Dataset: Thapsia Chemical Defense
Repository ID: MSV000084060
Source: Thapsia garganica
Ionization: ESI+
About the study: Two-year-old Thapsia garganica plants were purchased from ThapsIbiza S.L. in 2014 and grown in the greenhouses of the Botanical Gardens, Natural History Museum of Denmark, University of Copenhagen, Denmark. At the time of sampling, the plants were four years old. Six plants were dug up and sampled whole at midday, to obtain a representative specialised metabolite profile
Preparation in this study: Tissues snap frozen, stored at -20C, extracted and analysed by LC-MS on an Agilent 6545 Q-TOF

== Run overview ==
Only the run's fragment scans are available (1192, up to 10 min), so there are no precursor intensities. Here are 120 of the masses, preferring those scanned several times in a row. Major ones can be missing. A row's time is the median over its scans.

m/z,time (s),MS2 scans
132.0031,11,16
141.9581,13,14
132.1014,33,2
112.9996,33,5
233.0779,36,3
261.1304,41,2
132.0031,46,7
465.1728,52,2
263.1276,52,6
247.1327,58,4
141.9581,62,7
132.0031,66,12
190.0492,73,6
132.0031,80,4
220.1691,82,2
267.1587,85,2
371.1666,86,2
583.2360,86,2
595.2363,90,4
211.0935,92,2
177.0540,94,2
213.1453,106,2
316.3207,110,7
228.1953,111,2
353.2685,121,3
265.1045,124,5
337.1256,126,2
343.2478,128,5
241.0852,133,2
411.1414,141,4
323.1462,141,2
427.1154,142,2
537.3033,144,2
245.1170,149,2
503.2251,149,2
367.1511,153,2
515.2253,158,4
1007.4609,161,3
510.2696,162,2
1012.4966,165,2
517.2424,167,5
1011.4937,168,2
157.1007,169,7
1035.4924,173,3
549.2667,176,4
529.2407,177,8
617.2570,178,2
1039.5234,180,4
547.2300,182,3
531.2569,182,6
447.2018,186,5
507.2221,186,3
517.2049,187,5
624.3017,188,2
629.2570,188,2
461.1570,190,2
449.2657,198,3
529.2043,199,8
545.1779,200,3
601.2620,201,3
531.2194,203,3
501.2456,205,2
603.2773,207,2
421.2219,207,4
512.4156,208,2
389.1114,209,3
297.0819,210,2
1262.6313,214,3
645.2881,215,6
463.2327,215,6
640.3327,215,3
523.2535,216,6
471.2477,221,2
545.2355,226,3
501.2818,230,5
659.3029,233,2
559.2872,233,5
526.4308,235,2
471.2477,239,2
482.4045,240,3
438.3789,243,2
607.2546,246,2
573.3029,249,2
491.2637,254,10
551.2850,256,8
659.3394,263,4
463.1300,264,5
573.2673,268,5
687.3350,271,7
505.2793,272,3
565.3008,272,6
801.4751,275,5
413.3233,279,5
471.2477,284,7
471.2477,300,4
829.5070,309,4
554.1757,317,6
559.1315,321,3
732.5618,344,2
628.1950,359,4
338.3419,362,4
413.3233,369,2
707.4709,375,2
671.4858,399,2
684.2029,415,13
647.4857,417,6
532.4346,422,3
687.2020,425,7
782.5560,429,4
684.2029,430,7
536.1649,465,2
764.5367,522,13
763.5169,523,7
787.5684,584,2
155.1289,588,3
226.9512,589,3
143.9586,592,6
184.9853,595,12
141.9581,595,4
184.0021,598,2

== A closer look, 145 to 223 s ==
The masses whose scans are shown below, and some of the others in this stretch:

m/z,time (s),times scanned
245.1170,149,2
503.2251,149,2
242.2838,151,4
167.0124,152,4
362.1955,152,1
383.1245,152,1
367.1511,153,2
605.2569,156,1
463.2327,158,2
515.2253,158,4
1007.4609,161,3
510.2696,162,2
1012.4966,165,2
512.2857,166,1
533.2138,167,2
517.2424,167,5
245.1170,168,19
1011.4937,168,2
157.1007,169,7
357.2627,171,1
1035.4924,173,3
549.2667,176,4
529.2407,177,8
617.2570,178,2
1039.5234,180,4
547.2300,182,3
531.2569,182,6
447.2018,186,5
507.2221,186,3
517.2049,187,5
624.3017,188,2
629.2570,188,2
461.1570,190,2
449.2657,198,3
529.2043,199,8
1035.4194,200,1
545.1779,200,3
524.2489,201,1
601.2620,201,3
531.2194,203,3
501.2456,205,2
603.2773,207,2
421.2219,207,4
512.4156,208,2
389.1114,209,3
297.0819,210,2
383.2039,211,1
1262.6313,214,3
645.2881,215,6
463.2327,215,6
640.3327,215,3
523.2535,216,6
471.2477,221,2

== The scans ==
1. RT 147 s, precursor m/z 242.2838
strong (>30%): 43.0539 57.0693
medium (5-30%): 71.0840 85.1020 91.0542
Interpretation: Ion formula C16H36N+; adduct and structure open. Confidence 1.00. Class: Organonitrogen compounds.
Peak formulas, by exact mass: m/z 43.0539 C3H7+ | m/z 57.0693 C4H9+ | m/z 85.1020 C6H13+

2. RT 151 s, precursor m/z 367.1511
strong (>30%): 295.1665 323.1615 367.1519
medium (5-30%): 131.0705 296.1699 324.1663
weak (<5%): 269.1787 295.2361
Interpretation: Best ion formula, uncertain: C20H24NaO5+. A better scan would help confirm this. Confidence 0.86.
Peak formulas, by exact mass: m/z 131.0705 C6H11O3+ | m/z 323.1615 C19H24NaO3+ (loss of CO2) | m/z 367.1519 precursor

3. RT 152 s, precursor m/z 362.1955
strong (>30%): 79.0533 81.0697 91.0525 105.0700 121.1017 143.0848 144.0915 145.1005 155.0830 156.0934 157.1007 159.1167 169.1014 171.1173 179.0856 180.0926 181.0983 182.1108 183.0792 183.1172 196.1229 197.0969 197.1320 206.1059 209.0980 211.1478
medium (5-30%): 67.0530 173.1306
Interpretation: Ion formula C20H28NO5+; adduct and structure open. Confidence 0.99.
Possible structures for C20H24O5 [M+NH4]+ (probability): CC1CCC2(C)C3(C)CCC2(OC3=O)C12CC(c1ccoc1)OC2=O (0.07) | C=C1CC23CC1CCC2C12CC4OC4C(C)(C(=O)O1)C2C3C(=O)OC (0.04) | other (0.89)
Peak formulas, by exact mass: m/z 67.0530 C5H7+ | m/z 79.0533 C6H7+ | m/z 81.0697 C6H9+ | m/z 105.0700 C8H9+ | m/z 121.1017 C9H13+ | m/z 143.0848 C11H11+ | m/z 145.1005 C11H13+ | m/z 156.0934 C12H12+• | m/z 157.1007 C12H13+ | m/z 159.1167 C12H15+ | m/z 169.1014 C13H13+ | m/z 171.1173 C13H15+ | m/z 179.0856 C14H11+ | m/z 180.0926 C14H12+• | m/z 183.0792 C13H11O+ | m/z 183.1172 C14H15+ | m/z 196.1229 C15H16+• | m/z 197.0969 C14H13O+ | m/z 197.1320 C15H17+ | m/z 211.1478 C16H19+

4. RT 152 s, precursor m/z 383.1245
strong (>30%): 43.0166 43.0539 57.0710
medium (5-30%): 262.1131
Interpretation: Best ion formula, uncertain: C20H24KO5+. Another ion of the same compound would help confirm this. Confidence 0.71.
Peak formulas, by exact mass: m/z 43.0166 C2H3O+ | m/z 43.0539 C3H7+

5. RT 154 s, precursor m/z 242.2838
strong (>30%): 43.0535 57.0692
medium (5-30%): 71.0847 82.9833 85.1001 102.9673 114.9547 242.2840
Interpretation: Ion formula C16H36N+; adduct and structure open. Confidence 1.00.
Peak formulas, by exact mass: m/z 43.0535 C3H7+ | m/z 57.0692 C4H9+ | m/z 71.0847 C5H11+ | m/z 85.1001 C6H13+ | m/z 242.2840 precursor

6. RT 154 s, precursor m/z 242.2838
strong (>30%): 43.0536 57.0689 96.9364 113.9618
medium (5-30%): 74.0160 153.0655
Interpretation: Ion formula C16H36N+; adduct and structure open. Confidence 1.00.
Peak formulas, by exact mass: m/z 43.0536 C3H7+ | m/z 57.0689 C4H9+

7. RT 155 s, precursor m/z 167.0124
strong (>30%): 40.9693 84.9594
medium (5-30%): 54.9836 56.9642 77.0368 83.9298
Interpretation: Reads as inorganic or metal-containing ion. Confidence 0.80.

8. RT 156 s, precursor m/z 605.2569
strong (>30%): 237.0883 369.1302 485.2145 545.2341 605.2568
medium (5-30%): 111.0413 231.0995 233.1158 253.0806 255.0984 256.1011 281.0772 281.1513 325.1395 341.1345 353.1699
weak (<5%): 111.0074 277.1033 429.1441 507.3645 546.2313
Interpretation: Ion C29H42NaO12+, likely [M+Na]+ of C29H42O12; structure open. Confidence 0.84.
Peak formulas, by exact mass: m/z 111.0074 C5H3O3+ | m/z 111.0413 C4H8NaO2+ | m/z 237.0883 C14H14NaO2+ | m/z 255.0984 C14H16NaO3+ | m/z 277.1033 C13H18NaO5+ | m/z 281.0772 C15H14NaO4+ | m/z 281.1513 C17H22NaO2+ | m/z 325.1395 C18H22NaO4+ | m/z 341.1345 C18H22NaO5+ | m/z 353.1699 C20H26NaO4+ | m/z 369.1302 C19H22NaO6+ | m/z 545.2341 C27H38NaO10+ (loss of C2H4O2) | m/z 605.2568 precursor

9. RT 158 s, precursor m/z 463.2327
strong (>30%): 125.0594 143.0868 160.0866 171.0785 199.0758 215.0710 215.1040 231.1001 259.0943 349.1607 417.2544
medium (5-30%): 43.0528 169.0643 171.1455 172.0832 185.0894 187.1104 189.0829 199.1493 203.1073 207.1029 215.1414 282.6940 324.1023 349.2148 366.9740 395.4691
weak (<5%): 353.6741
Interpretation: Best ion formula, uncertain: C25H35O8+. A better scan would help confirm this.

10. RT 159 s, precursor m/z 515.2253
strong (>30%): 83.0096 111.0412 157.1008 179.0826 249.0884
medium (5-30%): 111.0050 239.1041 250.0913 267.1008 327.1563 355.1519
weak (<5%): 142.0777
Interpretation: Ion C26H36NaO9+, likely [M+Na]+ of C26H36O9; structure open. Another ion of the same compound would help confirm this. Confidence 0.76.
Peak formulas, by exact mass: m/z 83.0096 C2H4NaO2+ | m/z 111.0050 C3H4NaO3+ | m/z 111.0412 C4H8NaO2+ | m/z 157.1008 C12H13+ | m/z 239.1041 C14H16NaO2+ | m/z 249.0884 C15H14NaO2+ | m/z 267.1008 C17H15O3+

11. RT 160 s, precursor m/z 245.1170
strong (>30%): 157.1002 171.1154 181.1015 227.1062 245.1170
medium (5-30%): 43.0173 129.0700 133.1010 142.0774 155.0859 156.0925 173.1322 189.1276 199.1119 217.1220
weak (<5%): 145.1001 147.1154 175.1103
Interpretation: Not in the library, but it fragments like 3-hydroxy-3,5a,9-trimethyl-3a,4,5,9b-tetrahydrobenzo[g][1]benzofuran-2,8-dione (CC1=C2C3OC(=O)C(C)(O)C3CCC2(C)C=CC1=O) offset by -18.0106 = -H2O. 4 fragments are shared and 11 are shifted. Ion formula C15H17O3+. Treat the relationship as a lead only.
Peak formulas, by exact mass: m/z 129.0700 C10H9+ | m/z 145.1001 C11H13+ | m/z 147.1154 C11H15+ (loss of C4H2O3) | m/z 155.0859 C12H11+ (loss of C3H6O3) | m/z 156.0925 C12H12+• | m/z 157.1002 C12H13+ (loss of C3H4O3) | m/z 171.1154 C13H15+ (loss of C2H2O3) | m/z 175.1103 C12H15O+ (loss of C3H2O2) | m/z 181.1015 C14H13+ (loss of CH2O2 + H2O) | m/z 189.1276 C13H17O+ (loss of C2O2) | m/z 199.1119 C14H15O+ (loss of CH2O2) | m/z 217.1220 C14H17O2+ (loss of CO) | m/z 227.1062 C15H15O2+ (loss of H2O) | m/z 245.1170 precursor

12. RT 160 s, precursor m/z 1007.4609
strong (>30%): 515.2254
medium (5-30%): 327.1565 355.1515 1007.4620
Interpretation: Comes out with scan 10, and the two masses fit one molecule, C26H36O9, as [M+Na]+ there and [2M+Na]+ here. That would make the ion C52H72NaO18+.

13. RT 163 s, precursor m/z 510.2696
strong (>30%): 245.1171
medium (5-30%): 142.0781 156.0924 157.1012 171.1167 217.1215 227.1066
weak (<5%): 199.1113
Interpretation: Comes out with scan 10, and the two masses fit one molecule, C26H36O9, as [M+Na]+ there and [M+NH4]+ here. That would make the ion C26H40NO9+.
Peak formulas, by exact mass: m/z 157.1012 C12H13+ | m/z 171.1167 C13H15+ | m/z 199.1113 C14H15O+ | m/z 217.1215 C14H17O2+ | m/z 227.1066 C15H15O2+ | m/z 245.1171 C15H17O3+

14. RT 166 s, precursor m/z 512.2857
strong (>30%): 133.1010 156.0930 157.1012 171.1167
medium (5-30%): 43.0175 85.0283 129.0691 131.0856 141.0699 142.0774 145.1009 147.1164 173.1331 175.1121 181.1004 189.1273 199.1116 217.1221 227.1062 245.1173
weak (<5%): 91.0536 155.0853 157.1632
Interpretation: Ion C26H42NO9+, likely [M+NH4]+ of C26H38O9; structure open. Confidence 0.78.
Peak formulas, by exact mass: m/z 43.0175 C2H3O+ | m/z 85.0283 C4H5O2+ | m/z 91.0536 C7H7+ | m/z 129.0691 C10H9+ | m/z 131.0856 C10H11+ | m/z 133.1010 C10H13+ | m/z 141.0699 C11H9+ | m/z 142.0774 C11H10+• | m/z 145.1009 C11H13+ | m/z 147.1164 C11H15+ | m/z 155.0853 C12H11+ | m/z 156.0930 C12H12+• | m/z 157.1012 C12H13+ | m/z 171.1167 C13H15+ | m/z 173.1331 C13H17+ | m/z 175.1121 C12H15O+ | m/z 181.1004 C14H13+ | m/z 189.1273 C13H17O+ | m/z 199.1116 C14H15O+ | m/z 217.1221 C14H17O2+ | m/z 227.1062 C15H15O2+ | m/z 245.1173 C15H17O3+

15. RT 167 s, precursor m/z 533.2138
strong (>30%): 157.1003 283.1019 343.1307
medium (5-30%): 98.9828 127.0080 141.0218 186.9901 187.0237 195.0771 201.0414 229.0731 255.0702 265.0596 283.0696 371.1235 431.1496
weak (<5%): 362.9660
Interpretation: Elutes with scan 14, and together they fit one molecule, C26H38O9, as [M+NH4]+ there and [M+K]+ here. The ion is then C26H38KO9+.
Peak formulas, by exact mass: m/z 157.1003 C12H13+ | m/z 187.0237 C7H7O6+ | m/z 195.0771 C9H16KO2+ | m/z 255.0702 C8H15O9+ | m/z 283.1019 C10H19O9+ | m/z 343.1307 C18H24KO4+ | m/z 371.1235 C19H24KO5+

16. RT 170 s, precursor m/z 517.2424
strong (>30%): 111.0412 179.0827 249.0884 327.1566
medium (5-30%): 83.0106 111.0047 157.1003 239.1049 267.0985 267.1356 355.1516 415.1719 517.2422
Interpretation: Appears at about the same time as scan 14, and the two masses fit one molecule, C26H38O9, as [M+NH4]+ there and [M+Na]+ here. From this scan alone: Best ion formula, uncertain: C28H37O9+. A better scan would help confirm this. Confidence 0.69.
Peak formulas, by exact mass: m/z 157.1003 C12H13+ | m/z 239.1049 C16H15O2+ | m/z 249.0884 C17H13O2+ | m/z 267.1356 C18H19O2+ | m/z 327.1566 C20H23O4+ | m/z 355.1516 C21H23O5+ | m/z 415.1719 C23H27O7+ | m/z 517.2422 precursor

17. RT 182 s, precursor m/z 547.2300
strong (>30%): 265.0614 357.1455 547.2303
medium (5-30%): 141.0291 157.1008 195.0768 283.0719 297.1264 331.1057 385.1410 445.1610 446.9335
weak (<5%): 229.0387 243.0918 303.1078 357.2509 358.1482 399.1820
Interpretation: Best ion formula, uncertain: C27H40KO9+. Another ion of the same compound would help confirm this. Confidence 0.69.
Peak formulas, by exact mass: m/z 157.1008 C12H13+ | m/z 195.0768 C9H16KO2+ | m/z 265.0614 C15H14KO2+ | m/z 283.0719 C15H16KO3+ | m/z 303.1078 C13H19O8+ | m/z 357.1455 C19H26KO4+ | m/z 385.1410 C20H26KO5+ | m/z 445.1610 C22H30KO7+ | m/z 547.2303 precursor

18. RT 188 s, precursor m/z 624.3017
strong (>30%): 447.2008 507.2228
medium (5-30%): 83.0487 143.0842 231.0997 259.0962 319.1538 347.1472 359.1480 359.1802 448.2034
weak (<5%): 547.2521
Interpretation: Ion C31H46NO12+, likely [M+NH4]+ of C31H42O12; structure open. Confidence 0.98.
Possible structures for C31H42O12 [M+NH4]+ (probability): CC=C(C)C(=O)OC1C(C)=C2C(C1OC(=O)C(C)=CC)C(C)(OC(C)=O)CC(OC(=O)CCC)C1(O)C2OC(=O)C1(C)O (0.19) | CC=C(C)C(=O)OC1C(C)=C2C(C1OC(=O)C=C(C)C)C(C)(OC(C)=O)CC(OC(=O)CCC)C1(O)C2OC(=O)C1(C)O (in silico) (0.06) | other (0.75)
Peak formulas, by exact mass: m/z 83.0487 C5H7O+ | m/z 143.0842 C11H11+ | m/z 231.0997 C14H15O3+ | m/z 259.0962 C15H15O4+ | m/z 319.1538 C18H23O5+ | m/z 347.1472 C19H23O6+ | m/z 359.1480 C20H23O6+ | m/z 447.2008 C24H31O8+ | m/z 507.2228 C26H35O10+ | m/z 547.2521 C29H39O10+ (loss of C2H7NO2)

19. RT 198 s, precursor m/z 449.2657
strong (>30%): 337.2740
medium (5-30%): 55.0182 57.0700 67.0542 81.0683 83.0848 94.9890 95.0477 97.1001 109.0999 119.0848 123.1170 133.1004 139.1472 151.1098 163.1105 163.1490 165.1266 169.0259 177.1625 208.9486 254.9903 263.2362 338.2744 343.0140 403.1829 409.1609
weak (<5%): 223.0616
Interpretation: [M+H]+ of C22H41O7P; probably CCCCCC=CCC=CCCCCCCCC(=O)OCC(O)COP(=O)(O)OC or a near isomer. Confidence 0.72.
Peak formulas, by exact mass: m/z 55.0182 C3H3O+ | m/z 57.0700 C4H9+ | m/z 67.0542 C5H7+ | m/z 83.0848 C6H11+ | m/z 94.9890 CH4O3P+ | m/z 95.0477 C6H7O+ | m/z 97.1001 C7H13+ | m/z 109.0999 C8H13+ | m/z 119.0848 C9H11+ | m/z 123.1170 C9H15+ | m/z 133.1004 C10H13+ | m/z 139.1472 C10H19+ | m/z 163.1105 C11H15O+ | m/z 165.1266 C11H17O+ | m/z 169.0259 C4H10O5P+ | m/z 177.1625 C13H21+ | m/z 263.2362 C18H31O+ | m/z 337.2740 C21H37O3+

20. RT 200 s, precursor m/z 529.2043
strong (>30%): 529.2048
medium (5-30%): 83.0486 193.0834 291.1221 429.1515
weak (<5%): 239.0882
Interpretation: [M+Na]+ of C26H34O10, probably Neohelmanthicin A, CC=C(C)C(=O)OC(c1cc(OC)c2c(c1)OCO2)C(C)OC(=O)C(C)(O)C(C)OC(=O)C(C)=CC. Confidence 0.73.
Possible structures for C26H34O10 [M+Na]+ (probability): Neohelmanthicin A, CC=C(C)C(=O)OC(c1cc(OC)c2c(c1)OCO2)C(C)OC(=O)C(C)(O)C(C)OC(=O)C(C)=CC (0.73) | CC=C(C)C(=O)OC(c1cc(OC)c2c(c1)OCO2)C(C)OC(=O)C(C)(OC(=O)C(C)=CC)C(C)O (0.03) | other (0.24)
Peak formulas, by exact mass: m/z 83.0486 C5H7O+ | m/z 193.0834 C9H14NaO3+ | m/z 239.0882 C10H16NaO5+ | m/z 291.1221 C16H19O5+ | m/z 529.2048 precursor

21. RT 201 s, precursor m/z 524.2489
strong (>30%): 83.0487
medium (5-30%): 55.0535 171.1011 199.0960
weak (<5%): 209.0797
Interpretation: Comes out with scan 20, and together they fit one molecule, C26H34O10, as [M+Na]+ there and [M+NH4]+ here. So this ion is probably C26H38NO10+.
Possible structures for C26H34O10 [M+NH4]+ (probability): Neohelmanthicin A, CC=C(C)C(=O)OC(c1cc(OC)c2c(c1)OCO2)C(C)OC(=O)C(C)(O)C(C)OC(=O)C(C)=CC (0.42) | other (0.58)
Peak formulas, by exact mass: m/z 55.0535 C4H7+ | m/z 83.0487 C5H7O+ | m/z 171.1011 C9H15O3+ | m/z 199.0960 C10H15O4+ | m/z 209.0797 C11H13O4+

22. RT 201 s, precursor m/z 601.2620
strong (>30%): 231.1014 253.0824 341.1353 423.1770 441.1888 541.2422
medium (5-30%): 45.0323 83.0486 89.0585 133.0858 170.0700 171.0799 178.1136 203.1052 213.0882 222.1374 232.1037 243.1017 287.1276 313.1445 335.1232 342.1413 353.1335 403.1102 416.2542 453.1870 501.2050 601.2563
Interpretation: Ion C30H42NaO11+, likely [M+Na]+ of C30H42O11; structure open. Confidence 0.95.
Peak formulas, by exact mass: m/z 45.0323 C2H5O+ | m/z 83.0486 C5H7O+ | m/z 89.0585 C4H9O2+ | m/z 133.0858 C6H13O3+ | m/z 171.0799 C12H11O+ | m/z 213.0882 C12H14NaO2+ | m/z 231.1014 C14H15O3+ | m/z 243.1017 C15H15O3+ | m/z 253.0824 C14H14NaO3+ | m/z 287.1276 C17H19O4+ | m/z 313.1445 C19H21O4+ | m/z 335.1232 C19H20NaO4+ | m/z 353.1335 C19H22NaO5+ | m/z 423.1770 C23H28NaO6+ | m/z 453.1870 C24H30NaO7+ | m/z 501.2050 C25H34NaO9+ | m/z 601.2563 precursor

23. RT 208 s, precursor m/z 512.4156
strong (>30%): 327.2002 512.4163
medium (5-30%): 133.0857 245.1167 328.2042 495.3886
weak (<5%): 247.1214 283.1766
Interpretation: Ion C26H58NO8+, likely [M+NH4]+ of C26H54O8; structure open. Confidence 0.94. Class: Organooxygen compounds.
Possible structures for C26H54O8 [M+NH4]+ (probability): Dodecylheptaglycol, CCCCCCCCCCCCOCCOCCOCCOCCOCCOCCOCCO (0.18) | CCCCCCCCCCC(C)OCCOCCOCCOCCOCCOCCOCCO (in silico) (0.07) | CCCCCCCC(CCCC)OCCOCCOCCOCCOCCOCCOCCO (0.06) | other (0.69)
Peak formulas, by exact mass: m/z 133.0857 C6H13O3+ | m/z 327.2002 C14H31O8+ | m/z 495.3886 C26H55O8+ (loss of NH3) | m/z 512.4163 precursor

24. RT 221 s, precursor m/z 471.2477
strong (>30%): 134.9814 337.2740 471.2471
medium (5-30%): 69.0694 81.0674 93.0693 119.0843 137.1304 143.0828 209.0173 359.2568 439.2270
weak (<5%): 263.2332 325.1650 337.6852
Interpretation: Tentatively CCCCCC=CCC=CCCCCCCCC(=O)OCC(O)COP(=O)(O)OC or a related isomer (C22H41O7P, [M+Na]+). Confidence 0.52.
Possible structures for C22H41O7P [M+Na]+ (probability): CCCCCC=CCC=CCCCCCCCC(=O)OCC(O)COP(=O)(O)OC (0.44) | CCCCCC=CCC=CCCCCCCCC(=O)OC(CO)COP(=O)(O)OC (in silico) (0.06) | other (0.50)
Peak formulas, by exact mass: m/z 69.0694 C5H9+ | m/z 93.0693 C7H9+ | m/z 119.0843 C9H11+ | m/z 134.9814 CH5NaO4P+ | m/z 209.0173 C4H11NaO6P+ | m/z 263.2332 C16H32NaO+ | m/z 337.2740 C21H37O3+ | m/z 359.2568 C21H36NaO3+ | m/z 471.2471 precursor

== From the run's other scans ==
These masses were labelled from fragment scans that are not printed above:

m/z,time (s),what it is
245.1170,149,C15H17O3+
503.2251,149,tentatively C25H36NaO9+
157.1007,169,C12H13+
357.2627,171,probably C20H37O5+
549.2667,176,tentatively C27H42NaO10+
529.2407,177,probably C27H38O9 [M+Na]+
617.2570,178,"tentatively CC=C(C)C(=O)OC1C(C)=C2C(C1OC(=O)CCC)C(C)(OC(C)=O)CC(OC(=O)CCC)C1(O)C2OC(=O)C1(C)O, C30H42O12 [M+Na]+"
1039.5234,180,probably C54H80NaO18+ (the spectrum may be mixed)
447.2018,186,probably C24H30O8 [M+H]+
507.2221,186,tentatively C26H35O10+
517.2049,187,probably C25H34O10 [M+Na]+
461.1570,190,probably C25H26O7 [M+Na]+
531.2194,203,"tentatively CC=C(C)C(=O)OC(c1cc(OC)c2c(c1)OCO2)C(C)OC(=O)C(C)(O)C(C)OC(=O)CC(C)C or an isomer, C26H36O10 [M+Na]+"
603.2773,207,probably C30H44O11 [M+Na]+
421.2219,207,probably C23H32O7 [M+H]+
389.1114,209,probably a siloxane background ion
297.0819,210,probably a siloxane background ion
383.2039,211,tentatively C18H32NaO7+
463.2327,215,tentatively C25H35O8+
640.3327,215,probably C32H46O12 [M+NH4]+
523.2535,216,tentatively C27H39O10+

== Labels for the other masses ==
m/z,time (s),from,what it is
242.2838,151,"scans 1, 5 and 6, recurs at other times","C16H36N+ (perhaps background, or a peak's tail)"
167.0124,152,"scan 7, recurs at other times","probably an inorganic or metal-containing ion (perhaps background, or a peak's tail)"
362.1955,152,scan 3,C20H28NO5+
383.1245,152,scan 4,tentatively C20H24KO5+
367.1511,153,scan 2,tentatively C20H24NaO5+
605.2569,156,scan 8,probably C29H42O12 [M+Na]+
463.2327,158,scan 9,tentatively C25H35O8+
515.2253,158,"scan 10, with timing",probably [M+Na]+ of the molecule that gives 510.2696 (C26H36O9)
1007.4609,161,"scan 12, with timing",probably [2M+Na]+ of the molecule that gives 510.2696 (C26H36O9)
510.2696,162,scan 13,probably C26H36O9 [M+NH4]+
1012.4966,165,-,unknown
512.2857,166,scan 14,probably C26H38O9 [M+NH4]+
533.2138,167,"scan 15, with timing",probably [M+K]+ of the molecule that gives 512.2857 (C26H38O9)
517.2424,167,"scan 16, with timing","tentatively C28H37O9+, though it may just be [M+Na]+ of the molecule that gives 512.2857 (C26H38O9)"
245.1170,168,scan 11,C15H17O3+
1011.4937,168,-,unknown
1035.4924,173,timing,probably [2M+Na]+ of the molecule that gives 529.2407 (C27H38O9)
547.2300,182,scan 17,tentatively C27H40KO9+
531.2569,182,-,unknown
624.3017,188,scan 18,probably C31H42O12 [M+NH4]+
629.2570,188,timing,probably [M+Na]+ of the molecule that gives 624.3017 (C31H42O12)
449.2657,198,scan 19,"likely CCCCCC=CCC=CCCCCCCCC(=O)OCC(O)COP(=O)(O)OC or an isomer, C22H41O7P [M+H]+"
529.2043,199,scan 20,"likely Neohelmanthicin A, C26H34O10 [M+Na]+"
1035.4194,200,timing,probably [2M+Na]+ of the molecule that gives 529.2043 (likely Neohelmanthicin A)
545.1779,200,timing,probably [M+K]+ of the molecule that gives 529.2043 (likely Neohelmanthicin A)
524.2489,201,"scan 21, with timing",probably [M+NH4]+ of the molecule that gives 529.2043 (likely Neohelmanthicin A)
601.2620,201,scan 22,probably C30H42O11 [M+Na]+
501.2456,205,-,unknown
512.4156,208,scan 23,probably C26H54O8 [M+NH4]+
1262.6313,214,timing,probably [2M+NH4]+ of the molecule that gives 640.3327 (C32H46O12)
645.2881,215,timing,probably [M+Na]+ of the molecule that gives 640.3327 (C32H46O12)
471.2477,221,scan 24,"tentatively CCCCCC=CCC=CCCCCCCCC(=O)OCC(O)COP(=O)(O)OC or an isomer, C22H41O7P [M+Na]+"

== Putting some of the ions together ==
- At 162 s, 3 masses probably come from one molecule, C26H36O9: 510.2696 [M+NH4]+, 515.2253 [M+Na]+ and 1007.4609 [2M+Na]+.
- At 166 s, 2 masses probably come from one molecule, C26H38O9: 512.2857 [M+NH4]+ and 533.2138 [M+K]+.
- At 177 s, 2 masses probably come from one molecule, C27H38O9: 529.2407 [M+Na]+ and 1035.4924 [2M+Na]+.
- At 188 s, 2 masses probably come from one molecule, C31H42O12: 624.3017 [M+NH4]+ and 629.2570 [M+Na]+.
- At 199 s, 4 masses probably come from one molecule, likely Neohelmanthicin A (C26H34O10): 529.2043 [M+Na]+, 524.2489 [M+NH4]+, 545.1779 [M+K]+ and 1035.4194 [2M+Na]+.
- At 215 s, 3 masses probably come from one molecule, C32H46O12: 640.3327 [M+NH4]+, 645.2881 [M+Na]+ and 1262.6313 [2M+NH4]+.